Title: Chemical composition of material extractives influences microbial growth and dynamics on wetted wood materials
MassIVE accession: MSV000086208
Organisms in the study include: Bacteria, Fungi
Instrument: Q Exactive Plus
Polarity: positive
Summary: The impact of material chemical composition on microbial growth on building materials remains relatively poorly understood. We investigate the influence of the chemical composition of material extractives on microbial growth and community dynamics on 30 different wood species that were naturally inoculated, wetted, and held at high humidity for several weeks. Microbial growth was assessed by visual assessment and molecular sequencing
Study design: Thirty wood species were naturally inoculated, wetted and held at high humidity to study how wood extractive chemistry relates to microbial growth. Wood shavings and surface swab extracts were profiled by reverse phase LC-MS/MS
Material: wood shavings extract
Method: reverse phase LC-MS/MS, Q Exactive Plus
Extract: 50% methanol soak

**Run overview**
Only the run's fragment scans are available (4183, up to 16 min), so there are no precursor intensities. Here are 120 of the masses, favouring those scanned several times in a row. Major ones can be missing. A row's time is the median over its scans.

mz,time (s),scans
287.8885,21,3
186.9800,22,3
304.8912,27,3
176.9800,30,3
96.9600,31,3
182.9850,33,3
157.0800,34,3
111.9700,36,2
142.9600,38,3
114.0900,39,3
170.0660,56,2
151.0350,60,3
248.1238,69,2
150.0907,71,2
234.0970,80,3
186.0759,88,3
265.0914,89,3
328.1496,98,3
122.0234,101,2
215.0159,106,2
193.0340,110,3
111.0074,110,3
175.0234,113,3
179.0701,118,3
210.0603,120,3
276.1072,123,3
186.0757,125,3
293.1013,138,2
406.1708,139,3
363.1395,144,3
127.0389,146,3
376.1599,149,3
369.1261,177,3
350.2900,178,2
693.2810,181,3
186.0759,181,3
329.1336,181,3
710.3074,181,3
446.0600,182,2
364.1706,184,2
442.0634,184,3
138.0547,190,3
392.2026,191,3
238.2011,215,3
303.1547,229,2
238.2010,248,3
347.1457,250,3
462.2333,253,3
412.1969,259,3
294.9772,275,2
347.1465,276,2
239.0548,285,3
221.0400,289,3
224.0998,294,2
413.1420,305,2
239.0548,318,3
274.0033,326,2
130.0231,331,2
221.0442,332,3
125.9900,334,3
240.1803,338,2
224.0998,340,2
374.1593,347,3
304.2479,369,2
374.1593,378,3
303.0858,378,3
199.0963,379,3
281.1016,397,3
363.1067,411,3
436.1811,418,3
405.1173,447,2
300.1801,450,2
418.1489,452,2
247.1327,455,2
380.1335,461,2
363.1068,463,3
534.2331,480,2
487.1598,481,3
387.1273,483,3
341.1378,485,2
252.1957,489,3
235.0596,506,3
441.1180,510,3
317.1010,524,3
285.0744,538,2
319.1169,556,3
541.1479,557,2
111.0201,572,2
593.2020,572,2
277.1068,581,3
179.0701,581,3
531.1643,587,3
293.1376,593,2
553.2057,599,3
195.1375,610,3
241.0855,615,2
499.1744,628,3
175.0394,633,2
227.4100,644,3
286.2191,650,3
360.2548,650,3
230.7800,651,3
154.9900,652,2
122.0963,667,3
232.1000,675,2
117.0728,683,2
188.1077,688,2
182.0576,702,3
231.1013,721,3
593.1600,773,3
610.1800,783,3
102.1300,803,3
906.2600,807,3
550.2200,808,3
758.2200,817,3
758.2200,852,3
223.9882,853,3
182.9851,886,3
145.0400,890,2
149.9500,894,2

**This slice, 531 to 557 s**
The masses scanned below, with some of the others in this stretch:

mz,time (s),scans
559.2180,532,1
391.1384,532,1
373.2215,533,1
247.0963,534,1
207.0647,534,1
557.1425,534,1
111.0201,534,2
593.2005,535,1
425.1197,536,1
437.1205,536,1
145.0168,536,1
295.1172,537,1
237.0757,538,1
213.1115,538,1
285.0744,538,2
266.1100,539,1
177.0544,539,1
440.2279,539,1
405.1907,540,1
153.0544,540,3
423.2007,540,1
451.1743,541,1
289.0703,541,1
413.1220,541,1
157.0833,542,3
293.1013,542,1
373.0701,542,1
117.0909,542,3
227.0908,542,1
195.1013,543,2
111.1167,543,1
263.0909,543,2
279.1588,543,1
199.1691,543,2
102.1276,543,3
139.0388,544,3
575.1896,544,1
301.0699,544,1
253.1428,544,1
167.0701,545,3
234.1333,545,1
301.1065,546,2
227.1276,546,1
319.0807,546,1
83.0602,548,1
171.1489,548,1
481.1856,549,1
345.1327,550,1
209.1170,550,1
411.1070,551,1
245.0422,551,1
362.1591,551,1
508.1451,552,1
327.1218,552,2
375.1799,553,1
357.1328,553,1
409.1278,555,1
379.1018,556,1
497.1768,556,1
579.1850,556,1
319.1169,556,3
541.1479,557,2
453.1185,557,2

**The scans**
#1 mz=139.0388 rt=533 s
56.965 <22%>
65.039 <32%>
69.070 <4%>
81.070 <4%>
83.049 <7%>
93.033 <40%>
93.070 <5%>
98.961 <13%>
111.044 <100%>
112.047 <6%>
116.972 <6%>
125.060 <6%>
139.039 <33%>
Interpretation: The ion is C7H7O3+. Possibly formed in the source. Estimated probability 1.00.
Peaks:
139.039 C7H7O3+ precursor
111.044 C6H7O2+ (CO lost)
93.033 C6H5O+ (CH2O2 lost)
83.049 C5H7O+ (C2O2 lost)
65.039 C5H5+ (C2H2O3 lost)

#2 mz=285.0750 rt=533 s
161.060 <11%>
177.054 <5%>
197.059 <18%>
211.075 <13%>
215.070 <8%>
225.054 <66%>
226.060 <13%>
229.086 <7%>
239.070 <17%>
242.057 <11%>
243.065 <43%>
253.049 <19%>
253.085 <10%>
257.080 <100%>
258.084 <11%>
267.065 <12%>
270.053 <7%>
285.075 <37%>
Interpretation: The ion is C16H13O5+. Estimated probability 1.00.
Peaks:
285.075 C16H13O5+ precursor
267.065 C16H11O4+ (H2O lost)
257.080 C15H13O4+ (CO lost)
253.049 C15H9O4+ (CH4O lost)
243.065 C14H11O4+ (C2H2O lost)
239.070 C15H11O3+ (CH2O2 lost)
229.086 C14H13O3+ (C2O2 lost)
225.054 C14H9O3+ (C2H4O2 lost)
215.070 C13H11O3+ (C3H2O2 lost)
211.075 C14H11O2+ (C2H2O3 lost)
197.059 C13H9O2+ (C3H4O3 lost)
177.054 C10H9O3+ (C6H4O2 lost)
161.060 C10H9O2+ (C6H4O3 lost)

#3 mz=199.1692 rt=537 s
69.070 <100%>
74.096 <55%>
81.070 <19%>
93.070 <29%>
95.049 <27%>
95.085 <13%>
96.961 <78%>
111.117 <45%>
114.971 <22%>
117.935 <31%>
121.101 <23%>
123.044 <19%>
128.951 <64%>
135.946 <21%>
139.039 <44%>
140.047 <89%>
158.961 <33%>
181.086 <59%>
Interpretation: Ion C12H23O2+, likely [M+H]+ of C12H22O2; structure open. Much of the strong signal is not assigned to this ion.

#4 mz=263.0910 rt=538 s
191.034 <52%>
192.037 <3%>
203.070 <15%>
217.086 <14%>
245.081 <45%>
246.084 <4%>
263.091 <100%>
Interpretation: The ion is C14H15O5+. Estimated probability 1.00.
Peaks:
263.091 C14H15O5+ precursor
245.081 C14H13O4+ (H2O lost)
217.086 C13H13O3+ (CH2O2 lost)
203.070 C12H11O3+ (C2H4O2 lost)
191.034 C10H7O4+ (C4H8O lost)

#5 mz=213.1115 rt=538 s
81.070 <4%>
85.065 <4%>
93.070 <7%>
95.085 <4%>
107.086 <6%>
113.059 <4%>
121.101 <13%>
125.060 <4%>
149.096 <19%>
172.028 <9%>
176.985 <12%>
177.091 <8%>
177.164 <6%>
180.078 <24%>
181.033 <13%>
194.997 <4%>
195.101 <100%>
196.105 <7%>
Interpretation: Ion C11H17O4+, likely [M+H]+ of C11H16O4; structure open. Estimated probability 0.94.
Peaks:
195.101 C11H15O3+ (H2O lost)
177.091 C11H13O2+ (2 H2O lost)
149.096 C10H13O+ (CH2O2 + H2O lost)
121.101 C9H13+ (C2H4O4 lost)
107.086 C8H11+ (C3H6O4 lost)
93.070 C7H9+ (C4H8O4 lost)

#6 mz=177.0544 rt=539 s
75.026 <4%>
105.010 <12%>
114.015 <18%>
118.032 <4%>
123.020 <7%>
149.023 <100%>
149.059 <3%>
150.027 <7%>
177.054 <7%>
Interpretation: Ion formula probably C10H9O3+. Estimated probability 0.66.
Peaks:
177.054 C10H9O3+ precursor
149.023 C8H5O3+ (C2H4 lost)
Ranked candidates:
4-methoxy-3-methylidene-1-benzofuran-2-one, C=C1C(=O)Oc2cccc(OC)c21 as [M+H]+ 14%
2-ethoxybicyclo[4.2.0]octa-1(6),2,4-triene-7,8-dione, CCOc1cccc2c(=O)c(=O)c12 as [M+H]+ 5%
Monoethyl phthalate, CCOC(=O)c1ccccc1C(=O)O as [M+H-H2O]+ 4%
something else 77%

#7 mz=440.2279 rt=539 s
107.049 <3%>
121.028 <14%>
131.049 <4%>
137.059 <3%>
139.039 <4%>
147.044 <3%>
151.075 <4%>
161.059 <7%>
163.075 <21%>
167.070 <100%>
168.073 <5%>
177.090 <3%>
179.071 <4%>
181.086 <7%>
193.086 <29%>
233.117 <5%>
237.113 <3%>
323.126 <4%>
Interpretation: Ion C22H34NO8+, likely [M+NH4]+ of C22H30O8; structure open. Estimated probability 0.96.
Peaks:
233.117 C14H17O3+
193.086 C11H13O3+
181.086 C10H13O3+
167.070 C9H11O3+
163.075 C10H11O2+
161.059 C10H9O2+
151.075 C9H11O2+
131.049 C9H7O+
121.028 C7H5O2+
Ranked candidates for C22H30O8 [M+NH4]+:
5,5'-Dimethoxysecoisolariciresinol, COc1cc(CC(CO)C(CO)Cc2cc(OC)c(O)c(OC)c2)cc(OC)c1O 34%
COc1cc(CC(O)C(O)CC(O)CCc2cc(OC)c(O)c(OC)c2)ccc1O 5%
something else 61%

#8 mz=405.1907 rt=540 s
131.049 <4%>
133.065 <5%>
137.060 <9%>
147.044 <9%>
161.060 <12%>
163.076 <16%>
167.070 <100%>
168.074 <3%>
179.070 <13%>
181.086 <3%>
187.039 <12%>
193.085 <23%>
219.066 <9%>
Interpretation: Appears at about the same time as scan 7, and together they fit one molecule, C22H30O8, as [M+NH4]+ there and [M+H-H2O]+ here. The ion is then C22H29O7+.
Peaks:
219.066 C12H11O4+ (C10H18O3 lost)
193.085 C11H13O3+
187.039 C11H7O3+
179.070 C10H11O3+
167.070 C9H11O3+
163.076 C10H11O2+
161.060 C10H9O2+
147.044 C9H7O2+
137.060 C8H9O2+
133.065 C9H9O+
131.049 C9H7O+

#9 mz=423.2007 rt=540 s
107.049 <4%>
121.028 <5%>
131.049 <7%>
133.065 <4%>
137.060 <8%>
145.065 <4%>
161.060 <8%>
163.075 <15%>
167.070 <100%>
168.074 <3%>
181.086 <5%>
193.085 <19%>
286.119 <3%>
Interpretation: Appears at about the same time as scan 7, and the two masses fit one molecule, C22H30O8, as [M+NH4]+ there and [M+H]+ here. [M+H]+ of C22H30O8; best candidate, uncertain: 5,5'-Dimethoxysecoisolariciresinol, COc1cc(CC(CO)C(CO)Cc2cc(OC)c(O)c(OC)c2)cc(OC)c1O. Estimated probability 0.55. Likely class: Dibenzylbutane lignans.
Peaks:
193.085 C11H13O3+
181.086 C10H13O3+
167.070 C9H11O3+
163.075 C10H11O2+
161.060 C10H9O2+
137.060 C8H9O2+
131.049 C9H7O+
121.028 C7H5O2+
107.049 C7H7O+
Ranked candidates for C22H30O8 [M+H]+:
5,5'-Dimethoxysecoisolariciresinol, COc1cc(CC(CO)C(CO)Cc2cc(OC)c(O)c(OC)c2)cc(OC)c1O 55%
COc1cc(CC(O)C(O)CC(O)CCc2cc(OC)c(O)c(OC)c2)ccc1O 4%
something else 41%

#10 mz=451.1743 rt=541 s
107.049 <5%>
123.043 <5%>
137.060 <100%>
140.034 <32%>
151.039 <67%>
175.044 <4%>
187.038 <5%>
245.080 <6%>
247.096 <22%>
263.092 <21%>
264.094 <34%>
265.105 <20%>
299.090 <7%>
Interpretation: Ion C26H27O7+, likely [M+H]+ of C26H26O7; structure open. This scan alone may not settle the call. Estimated probability 0.78.
Peaks:
299.090 C17H15O5+ (C9H12O2 lost)
265.105 C14H17O5+ (C12H10O2 lost)
263.092 C14H15O5+ (C12H12O2 lost)
247.096 C14H15O4+
245.080 C14H13O4+
187.038 C11H7O3+
151.039 C8H7O3+
137.060 C8H9O2+
123.043 C7H7O2+
107.049 C7H7O+
Ranked candidates for C26H26O7 [M+H]+:
COc1cc(C2Oc3cc(OCCO)c4c(c3CC2O)CCc2cc(O)ccc2-4)ccc1O 40%
something else 60%

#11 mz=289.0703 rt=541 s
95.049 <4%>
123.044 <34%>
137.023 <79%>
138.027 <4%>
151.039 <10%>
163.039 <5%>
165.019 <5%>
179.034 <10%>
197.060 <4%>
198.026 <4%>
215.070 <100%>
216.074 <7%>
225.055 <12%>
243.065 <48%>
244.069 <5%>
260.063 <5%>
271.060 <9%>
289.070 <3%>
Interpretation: The ion is C15H13O6+. Estimated probability 1.00. Likely class: Flavonoids.
Peaks:
289.070 C15H13O6+ precursor
271.060 C15H11O5+ (H2O lost)
243.065 C14H11O4+ (CH2O2 lost)
225.055 C14H9O3+ (CH2O2 + H2O lost)
215.070 C13H11O3+ (C2H2O3 lost)
197.060 C13H9O2+ (C2H4O4 lost)
179.034 C9H7O4+ (C6H6O2 lost)
165.019 C8H5O4+ (C7H8O2 lost)
163.039 C9H7O3+ (C6H6O3 lost)
151.039 C8H7O3+ (C7H6O3 lost)
137.023 C7H5O3+ (C8H8O3 lost)
123.044 C7H7O2+ (C8H6O4 lost)

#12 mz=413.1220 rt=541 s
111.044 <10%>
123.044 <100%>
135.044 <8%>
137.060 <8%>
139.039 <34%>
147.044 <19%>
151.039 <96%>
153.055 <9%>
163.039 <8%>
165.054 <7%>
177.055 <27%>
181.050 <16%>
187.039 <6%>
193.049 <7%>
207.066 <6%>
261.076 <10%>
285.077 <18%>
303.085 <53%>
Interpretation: Ion C22H21O8+, likely [M+H]+ of C22H20O8; structure open. Estimated probability 0.92. Likely class: Flavonoids.
Peaks:
303.085 C16H15O6+ (C6H6O2 lost)
285.077 C16H13O5+ (C6H8O3 lost)
261.076 C14H13O5+ (C8H8O3 lost)
207.066 C11H11O4+
193.049 C10H9O4+
187.039 C11H7O3+
181.050 C9H9O4+
177.055 C10H9O3+
165.054 C9H9O3+
163.039 C9H7O3+
153.055 C8H9O3+
151.039 C8H7O3+
147.044 C9H7O2+
139.039 C7H7O3+
137.060 C8H9O2+
135.044 C8H7O2+
123.044 C7H7O2+
111.044 C6H7O2+
Ranked candidates for C22H20O8 [M+H]+:
4beta-(2,4-Dihydroxy-3-methoxyphenyl)fisetinidol, COc1c(O)ccc(C2c3ccc(O)cc3OC(c3ccc(O)c(O)c3)C2O)c1O 14%
something else 86%

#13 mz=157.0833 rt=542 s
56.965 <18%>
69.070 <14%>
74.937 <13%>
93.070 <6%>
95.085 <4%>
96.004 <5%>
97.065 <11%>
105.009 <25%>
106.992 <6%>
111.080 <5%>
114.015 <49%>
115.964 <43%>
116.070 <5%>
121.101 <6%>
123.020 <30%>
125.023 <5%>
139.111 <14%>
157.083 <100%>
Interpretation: Ion formula probably C6H14NaO3+. This scan alone may not settle the call. Much of the strong signal is not assigned to this ion.

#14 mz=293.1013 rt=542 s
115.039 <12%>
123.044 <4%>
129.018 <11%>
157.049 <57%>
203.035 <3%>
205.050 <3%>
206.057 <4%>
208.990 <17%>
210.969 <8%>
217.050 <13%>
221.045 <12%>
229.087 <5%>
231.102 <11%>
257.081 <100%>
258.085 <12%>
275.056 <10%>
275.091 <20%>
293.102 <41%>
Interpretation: Ion C15H17O6+, likely [M+H]+ of C15H16O6; structure open. Estimated probability 0.94.
Peaks:
293.102 C15H17O6+ precursor
275.091 C15H15O5+ (H2O lost)
257.081 C15H13O4+ (2 H2O lost)
231.102 C14H15O3+ (CH2O3 lost)
229.087 C14H13O3+ (CH2O2 + H2O lost)
221.045 C11H9O5+ (C4H8O lost)
217.050 C12H9O4+ (C3H8O2 lost)
157.049 C7H9O4+ (C8H8O2 lost)
129.018 C5H5O4+ (C10H12O2 lost)
115.039 C5H7O3+ (C10H10O3 lost)
Ranked candidates for C15H16O6 [M+H]+:
Altenuene, COc1cc(O)c2c(c1)C1=CC(O)C(O)CC1(C)OC2=O 19%
something else 81%

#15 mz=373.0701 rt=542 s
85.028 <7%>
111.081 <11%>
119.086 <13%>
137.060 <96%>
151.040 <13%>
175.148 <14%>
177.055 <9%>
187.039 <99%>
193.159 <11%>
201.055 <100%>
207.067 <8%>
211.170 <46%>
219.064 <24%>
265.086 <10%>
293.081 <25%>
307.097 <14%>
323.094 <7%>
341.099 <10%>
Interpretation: The ion at 187.039 would be the monomer if this is a proton-bound dimer. By mass alone: 119.086 C9H11+, 85.028 C4H5O2+. No confident formula. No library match.

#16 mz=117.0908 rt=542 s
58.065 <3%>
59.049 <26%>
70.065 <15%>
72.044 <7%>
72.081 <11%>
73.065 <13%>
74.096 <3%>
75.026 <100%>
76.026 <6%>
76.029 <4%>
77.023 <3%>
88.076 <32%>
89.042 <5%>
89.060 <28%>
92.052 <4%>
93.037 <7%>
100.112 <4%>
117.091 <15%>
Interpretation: Mass differences fit C2H4 to 89.060. By mass alone: 89.060 C4H9O2+, 88.076 C4H10NO+, 72.081 C4H10N+, 72.044 C3H6NO+, 70.065 C4H8N+, 59.049 C3H7O+. Possible markers: 89.060 (polyethylene glycol unit), 70.065 (proline immonium). No confident formula. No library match.

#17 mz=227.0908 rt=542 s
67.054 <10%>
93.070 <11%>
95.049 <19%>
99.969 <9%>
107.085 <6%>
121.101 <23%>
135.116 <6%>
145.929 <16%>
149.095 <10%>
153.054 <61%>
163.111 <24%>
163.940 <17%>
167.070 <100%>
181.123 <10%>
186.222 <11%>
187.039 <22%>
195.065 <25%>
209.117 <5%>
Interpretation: The ion is C11H15O5+. Estimated probability 0.91.
Peaks:
195.065 C10H11O4+ (CH4O lost)
167.070 C9H11O3+ (C2H4O2 lost)
153.054 C8H9O3+ (C3H6O2 lost)
149.095 C10H13O+ (CH2O4 lost)
121.101 C9H13+ (C2H2O5 lost)
107.085 C8H11+ (C3H4O5 lost)
95.049 C6H7O+ (C5H8O4 lost)
93.070 C7H9+ (C4H6O5 lost)
67.054 C5H7+ (C6H8O5 lost)

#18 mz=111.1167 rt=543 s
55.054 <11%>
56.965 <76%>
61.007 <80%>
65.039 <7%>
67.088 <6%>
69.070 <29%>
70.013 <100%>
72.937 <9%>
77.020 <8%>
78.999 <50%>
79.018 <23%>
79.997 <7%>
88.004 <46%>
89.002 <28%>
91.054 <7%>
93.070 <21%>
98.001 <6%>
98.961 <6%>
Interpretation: Ion formula probably C8H15+. Possibly formed in the source. Much of the strong signal is not assigned to this ion.

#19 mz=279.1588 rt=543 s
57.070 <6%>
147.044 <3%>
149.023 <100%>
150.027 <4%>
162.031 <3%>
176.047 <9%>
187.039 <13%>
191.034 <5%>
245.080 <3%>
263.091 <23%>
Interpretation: [M+H]+ of C16H22O4; a weak lead is Dibutyl phthalate, CCCCOC(=O)c1ccccc1C(=O)OCCCC or something close to it. Estimated probability 0.63. Likely class: Benzene and substituted derivatives.
Peaks:
149.023 C8H5O3+ (C8H18O lost)
57.070 C4H9+
Ranked candidates for C16H22O4 [M+H]+:
Dibutyl phthalate, CCCCOC(=O)c1ccccc1C(=O)OCCCC 43%
Butyl isobutyl phthalate, CCCCOC(=O)c1ccccc1C(=O)OCC(C)C 16%
Diisobutyl phthalate, CC(C)COC(=O)c1ccccc1C(=O)OCC(C)C 4%
Octyl hydrogen phthalate, CCCCCCCCOC(=O)c1ccccc1C(=O)O 4%
something else 33%

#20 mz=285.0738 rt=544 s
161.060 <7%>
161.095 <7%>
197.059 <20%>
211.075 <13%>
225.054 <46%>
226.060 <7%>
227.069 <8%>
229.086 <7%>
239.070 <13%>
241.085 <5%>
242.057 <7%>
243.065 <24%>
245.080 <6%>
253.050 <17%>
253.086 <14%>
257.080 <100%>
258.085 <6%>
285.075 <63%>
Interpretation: The ion is C16H13O5+. Estimated probability 1.00.
Peaks:
285.075 C16H13O5+ precursor
257.080 C15H13O4+ (CO lost)
253.050 C15H9O4+ (CH4O lost)
243.065 C14H11O4+ (C2H2O lost)
241.085 C15H13O3+ (CO2 lost)
239.070 C15H11O3+ (CH2O2 lost)
229.086 C14H13O3+ (C2O2 lost)
227.069 C14H11O3+ (C2H2O2 lost)
225.054 C14H9O3+ (C2H4O2 lost)
211.075 C14H11O2+ (C2H2O3 lost)
197.059 C13H9O2+ (C3H4O3 lost)
161.060 C10H9O2+ (C6H4O3 lost)

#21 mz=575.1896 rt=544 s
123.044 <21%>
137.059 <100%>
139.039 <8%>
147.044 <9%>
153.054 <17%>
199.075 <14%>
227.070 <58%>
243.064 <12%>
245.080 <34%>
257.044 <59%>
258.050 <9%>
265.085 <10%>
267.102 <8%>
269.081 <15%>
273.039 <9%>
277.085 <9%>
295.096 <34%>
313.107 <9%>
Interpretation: Ranked ion formulas (unconfirmed): C32H31O10+, score 0.16. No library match.

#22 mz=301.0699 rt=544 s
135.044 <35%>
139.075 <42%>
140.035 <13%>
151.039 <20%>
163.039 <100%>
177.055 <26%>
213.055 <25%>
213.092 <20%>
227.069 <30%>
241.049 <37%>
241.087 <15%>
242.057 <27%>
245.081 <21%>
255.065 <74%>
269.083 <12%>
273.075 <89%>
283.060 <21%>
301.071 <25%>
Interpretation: The ion is C16H13O6+. Estimated probability 1.00.
Peaks:
301.071 C16H13O6+ precursor
283.060 C16H11O5+ (H2O lost)
273.075 C15H13O5+ (CO lost)
255.065 C15H11O4+ (CH2O2 lost)
245.081 C14H13O4+ (C2O2 lost)
241.049 C14H9O4+ (C2H4O2 lost)
227.069 C14H11O3+ (C2H2O3 lost)
213.092 C14H13O2+ (C2O4 lost)
213.055 C13H9O3+ (C3H4O3 lost)
177.055 C10H9O3+ (C6H4O3 lost)
163.039 C9H7O3+ (C7H6O3 lost)
151.039 C8H7O3+ (C8H6O3 lost)
135.044 C8H7O2+ (C8H6O4 lost)

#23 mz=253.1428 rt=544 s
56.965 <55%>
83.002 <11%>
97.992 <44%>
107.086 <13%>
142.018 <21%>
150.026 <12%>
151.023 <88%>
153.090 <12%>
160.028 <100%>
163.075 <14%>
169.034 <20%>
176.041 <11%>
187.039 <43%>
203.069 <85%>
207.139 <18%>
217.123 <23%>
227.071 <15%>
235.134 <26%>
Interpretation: Ion formula probably C14H21O4+. This scan alone may not settle the call. Much of the strong signal is not assigned to this ion.

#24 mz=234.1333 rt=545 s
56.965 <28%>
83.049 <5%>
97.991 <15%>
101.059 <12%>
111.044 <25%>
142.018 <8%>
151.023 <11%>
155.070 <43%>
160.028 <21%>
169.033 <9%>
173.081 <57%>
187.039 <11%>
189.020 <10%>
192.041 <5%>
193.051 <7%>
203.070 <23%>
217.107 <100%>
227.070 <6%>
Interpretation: The ion is C10H20NO5+. Estimated probability 0.94.
Peaks:
217.107 C10H17O5+ (NH3 lost)
173.081 C8H13O4+ (C2H7NO lost)
155.070 C8H11O3+
111.044 C6H7O2+
101.059 C5H9O2+ (C5H11NO3 lost)
83.049 C5H7O+ (C5H13NO4 lost)

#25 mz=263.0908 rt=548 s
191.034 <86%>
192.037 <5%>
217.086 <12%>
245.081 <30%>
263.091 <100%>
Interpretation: The ion is C14H15O5+. Estimated probability 1.00.
Peaks:
263.091 C14H15O5+ precursor
245.081 C14H13O4+ (H2O lost)
217.086 C13H13O3+ (CH2O2 lost)
191.034 C10H7O4+ (C4H8O lost)

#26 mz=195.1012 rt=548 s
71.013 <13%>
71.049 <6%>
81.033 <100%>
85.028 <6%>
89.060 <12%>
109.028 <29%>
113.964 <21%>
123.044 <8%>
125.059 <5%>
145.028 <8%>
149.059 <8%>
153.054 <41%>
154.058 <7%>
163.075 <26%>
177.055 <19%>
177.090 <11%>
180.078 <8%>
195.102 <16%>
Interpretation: Ion C11H15O3+, likely [M+H]+ of C11H14O3; structure open. Estimated probability 0.75.
Peaks:
195.102 C11H15O3+ precursor
177.090 C11H13O2+ (H2O lost)
163.075 C10H11O2+ (CH4O lost)
153.054 C8H9O3+ (C3H6 lost)
149.059 C9H9O2+ (C2H6O lost)
125.059 C7H9O2+ (C4H6O lost)
123.044 C7H7O2+ (C4H8O lost)
109.028 C6H5O2+ (C5H10O lost)
85.028 C4H5O2+ (C7H10O lost)
81.033 C5H5O+ (C6H10O2 lost)
71.049 C4H7O+ (C7H8O2 lost)
71.013 C3H3O2+ (C8H12O lost)

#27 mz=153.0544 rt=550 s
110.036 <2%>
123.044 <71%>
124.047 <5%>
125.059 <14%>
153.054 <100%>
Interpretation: The ion is C8H9O3+. Possibly formed in the source. Estimated probability 1.00.
Peaks:
153.054 C8H9O3+ precursor
125.059 C7H9O2+ (CO lost)
123.044 C7H7O2+ (CH2O lost)

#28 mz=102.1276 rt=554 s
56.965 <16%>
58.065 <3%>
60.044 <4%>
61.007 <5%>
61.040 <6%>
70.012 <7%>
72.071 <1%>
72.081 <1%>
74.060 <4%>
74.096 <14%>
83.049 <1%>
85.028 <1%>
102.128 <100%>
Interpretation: The ion is C6H16N+.

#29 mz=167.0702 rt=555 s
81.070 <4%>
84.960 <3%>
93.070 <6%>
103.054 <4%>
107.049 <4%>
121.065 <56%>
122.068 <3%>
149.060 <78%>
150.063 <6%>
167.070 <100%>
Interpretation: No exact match. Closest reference: 5-Methylmellein, Cc1ccc(O)c2c1CC(C)OC2=O ([M+H]+ 193.0859), shifted by -26.0157 (-C2H2). Ion C9H11O3+, neutral C9H10O3. Reads as C2H2 fewer.
Peaks:
167.070 C9H11O3+ precursor
149.060 C9H9O2+ (H2O lost)
121.065 C8H9O+ (CH2O2 lost)
107.049 C7H7O+ (C2H4O2 lost)
103.054 C8H7+ (CH2O2 + H2O lost)
93.070 C7H9+ (C2H2O3 lost)

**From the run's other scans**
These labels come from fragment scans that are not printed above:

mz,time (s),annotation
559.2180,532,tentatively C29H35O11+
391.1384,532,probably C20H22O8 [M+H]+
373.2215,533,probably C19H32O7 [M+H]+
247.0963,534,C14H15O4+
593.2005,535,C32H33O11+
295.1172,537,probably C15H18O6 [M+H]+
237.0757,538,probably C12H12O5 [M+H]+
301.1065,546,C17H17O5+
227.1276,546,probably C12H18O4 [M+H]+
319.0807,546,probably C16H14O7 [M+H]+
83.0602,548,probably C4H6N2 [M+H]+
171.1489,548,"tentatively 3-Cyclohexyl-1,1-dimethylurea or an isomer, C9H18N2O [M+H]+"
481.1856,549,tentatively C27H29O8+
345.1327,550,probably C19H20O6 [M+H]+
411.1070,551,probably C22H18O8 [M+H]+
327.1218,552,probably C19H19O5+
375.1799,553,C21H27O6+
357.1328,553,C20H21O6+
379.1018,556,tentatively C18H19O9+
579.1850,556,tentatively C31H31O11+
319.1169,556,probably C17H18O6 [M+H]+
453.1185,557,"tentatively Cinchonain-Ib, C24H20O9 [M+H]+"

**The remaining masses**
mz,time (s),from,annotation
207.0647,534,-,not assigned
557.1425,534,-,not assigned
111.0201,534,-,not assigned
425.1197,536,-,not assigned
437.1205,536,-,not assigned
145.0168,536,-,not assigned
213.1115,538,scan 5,probably C11H16O4 [M+H]+
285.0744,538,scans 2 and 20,C16H13O5+
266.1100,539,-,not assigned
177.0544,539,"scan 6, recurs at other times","tentatively C10H9O3+ (perhaps background, or a peak's tail)"
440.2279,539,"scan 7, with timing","probably [M+NH4]+ of the molecule that gives 423.2007 (tentatively 5,5'-Dimethoxysecoisolariciresinol)"
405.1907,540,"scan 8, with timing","probably [M+H-H2O]+ of the molecule that gives 423.2007 (tentatively 5,5'-Dimethoxysecoisolariciresinol)"
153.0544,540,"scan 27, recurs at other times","C8H9O3+ (perhaps background, or a peak's tail)"
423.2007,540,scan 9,"tentatively 5,5'-Dimethoxysecoisolariciresinol, C22H30O8 [M+H]+"
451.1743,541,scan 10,probably C26H26O7 [M+H]+
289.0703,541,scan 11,C15H13O6+
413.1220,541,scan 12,probably C22H20O8 [M+H]+
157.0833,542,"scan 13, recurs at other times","tentatively C6H14NaO3+ (the spectrum may be mixed) (perhaps background, or a peak's tail)"
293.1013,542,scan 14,probably C15H16O6 [M+H]+
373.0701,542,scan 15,not assigned
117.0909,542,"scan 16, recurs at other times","not assigned (perhaps background, or a peak's tail)"
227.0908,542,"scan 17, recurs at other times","C11H15O5+ (perhaps background, or a peak's tail)"
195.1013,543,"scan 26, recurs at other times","probably C11H14O3 [M+H]+ (perhaps background, or a peak's tail)"
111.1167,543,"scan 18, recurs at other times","tentatively C8H15+ (the spectrum may be mixed) (perhaps background, or a peak's tail)"
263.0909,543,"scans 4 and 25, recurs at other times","C14H15O5+ (perhaps background, or a peak's tail)"
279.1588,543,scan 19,"tentatively Dibutyl phthalate or an isomer, C16H22O4 [M+H]+, usually a lab contaminant"
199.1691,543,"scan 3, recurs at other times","probably C12H22O2 [M+H]+ (the spectrum may be mixed) (perhaps background, or a peak's tail)"
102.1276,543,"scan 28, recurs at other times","probably C6H16N+ (perhaps background, or a peak's tail)"
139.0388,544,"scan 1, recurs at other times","C7H7O3+ (perhaps background, or a peak's tail)"
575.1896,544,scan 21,not assigned
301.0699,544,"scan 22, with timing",probably [M+H-H2O]+ of the molecule that gives 319.0807 (C16H14O7)
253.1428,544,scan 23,tentatively C14H21O4+ (the spectrum may be mixed)
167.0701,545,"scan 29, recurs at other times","probably C9H10O3 [M+H]+ (perhaps background, or a peak's tail)"
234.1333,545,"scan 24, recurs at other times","C10H20NO5+ (perhaps background, or a peak's tail)"
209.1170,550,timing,probably [M+H-H2O]+ of the molecule that gives 227.1276 (C12H18O4)
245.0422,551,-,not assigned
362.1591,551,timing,probably [M+NH4]+ of the molecule that gives 345.1327 (C19H20O6)
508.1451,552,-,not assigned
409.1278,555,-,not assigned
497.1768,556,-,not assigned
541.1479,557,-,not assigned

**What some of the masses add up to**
- At 540 s, 3 masses probably come from one molecule, tentatively 5,5'-Dimethoxysecoisolariciresinol (C22H30O8): 423.2007 [M+H]+, 440.2279 [M+NH4]+ and 405.1907 [M+H-H2O]+.
- At 546 s, 2 masses probably come from one molecule, C12H18O4: 227.1276 [M+H]+ and 209.1170 [M+H-H2O]+.
- At 546 s, 2 masses probably come from one molecule, C16H14O7: 319.0807 [M+H]+ and 301.0699 [M+H-H2O]+.
- At 550 s, 2 masses probably come from one molecule, C19H20O6: 345.1327 [M+H]+ and 362.1591 [M+NH4]+.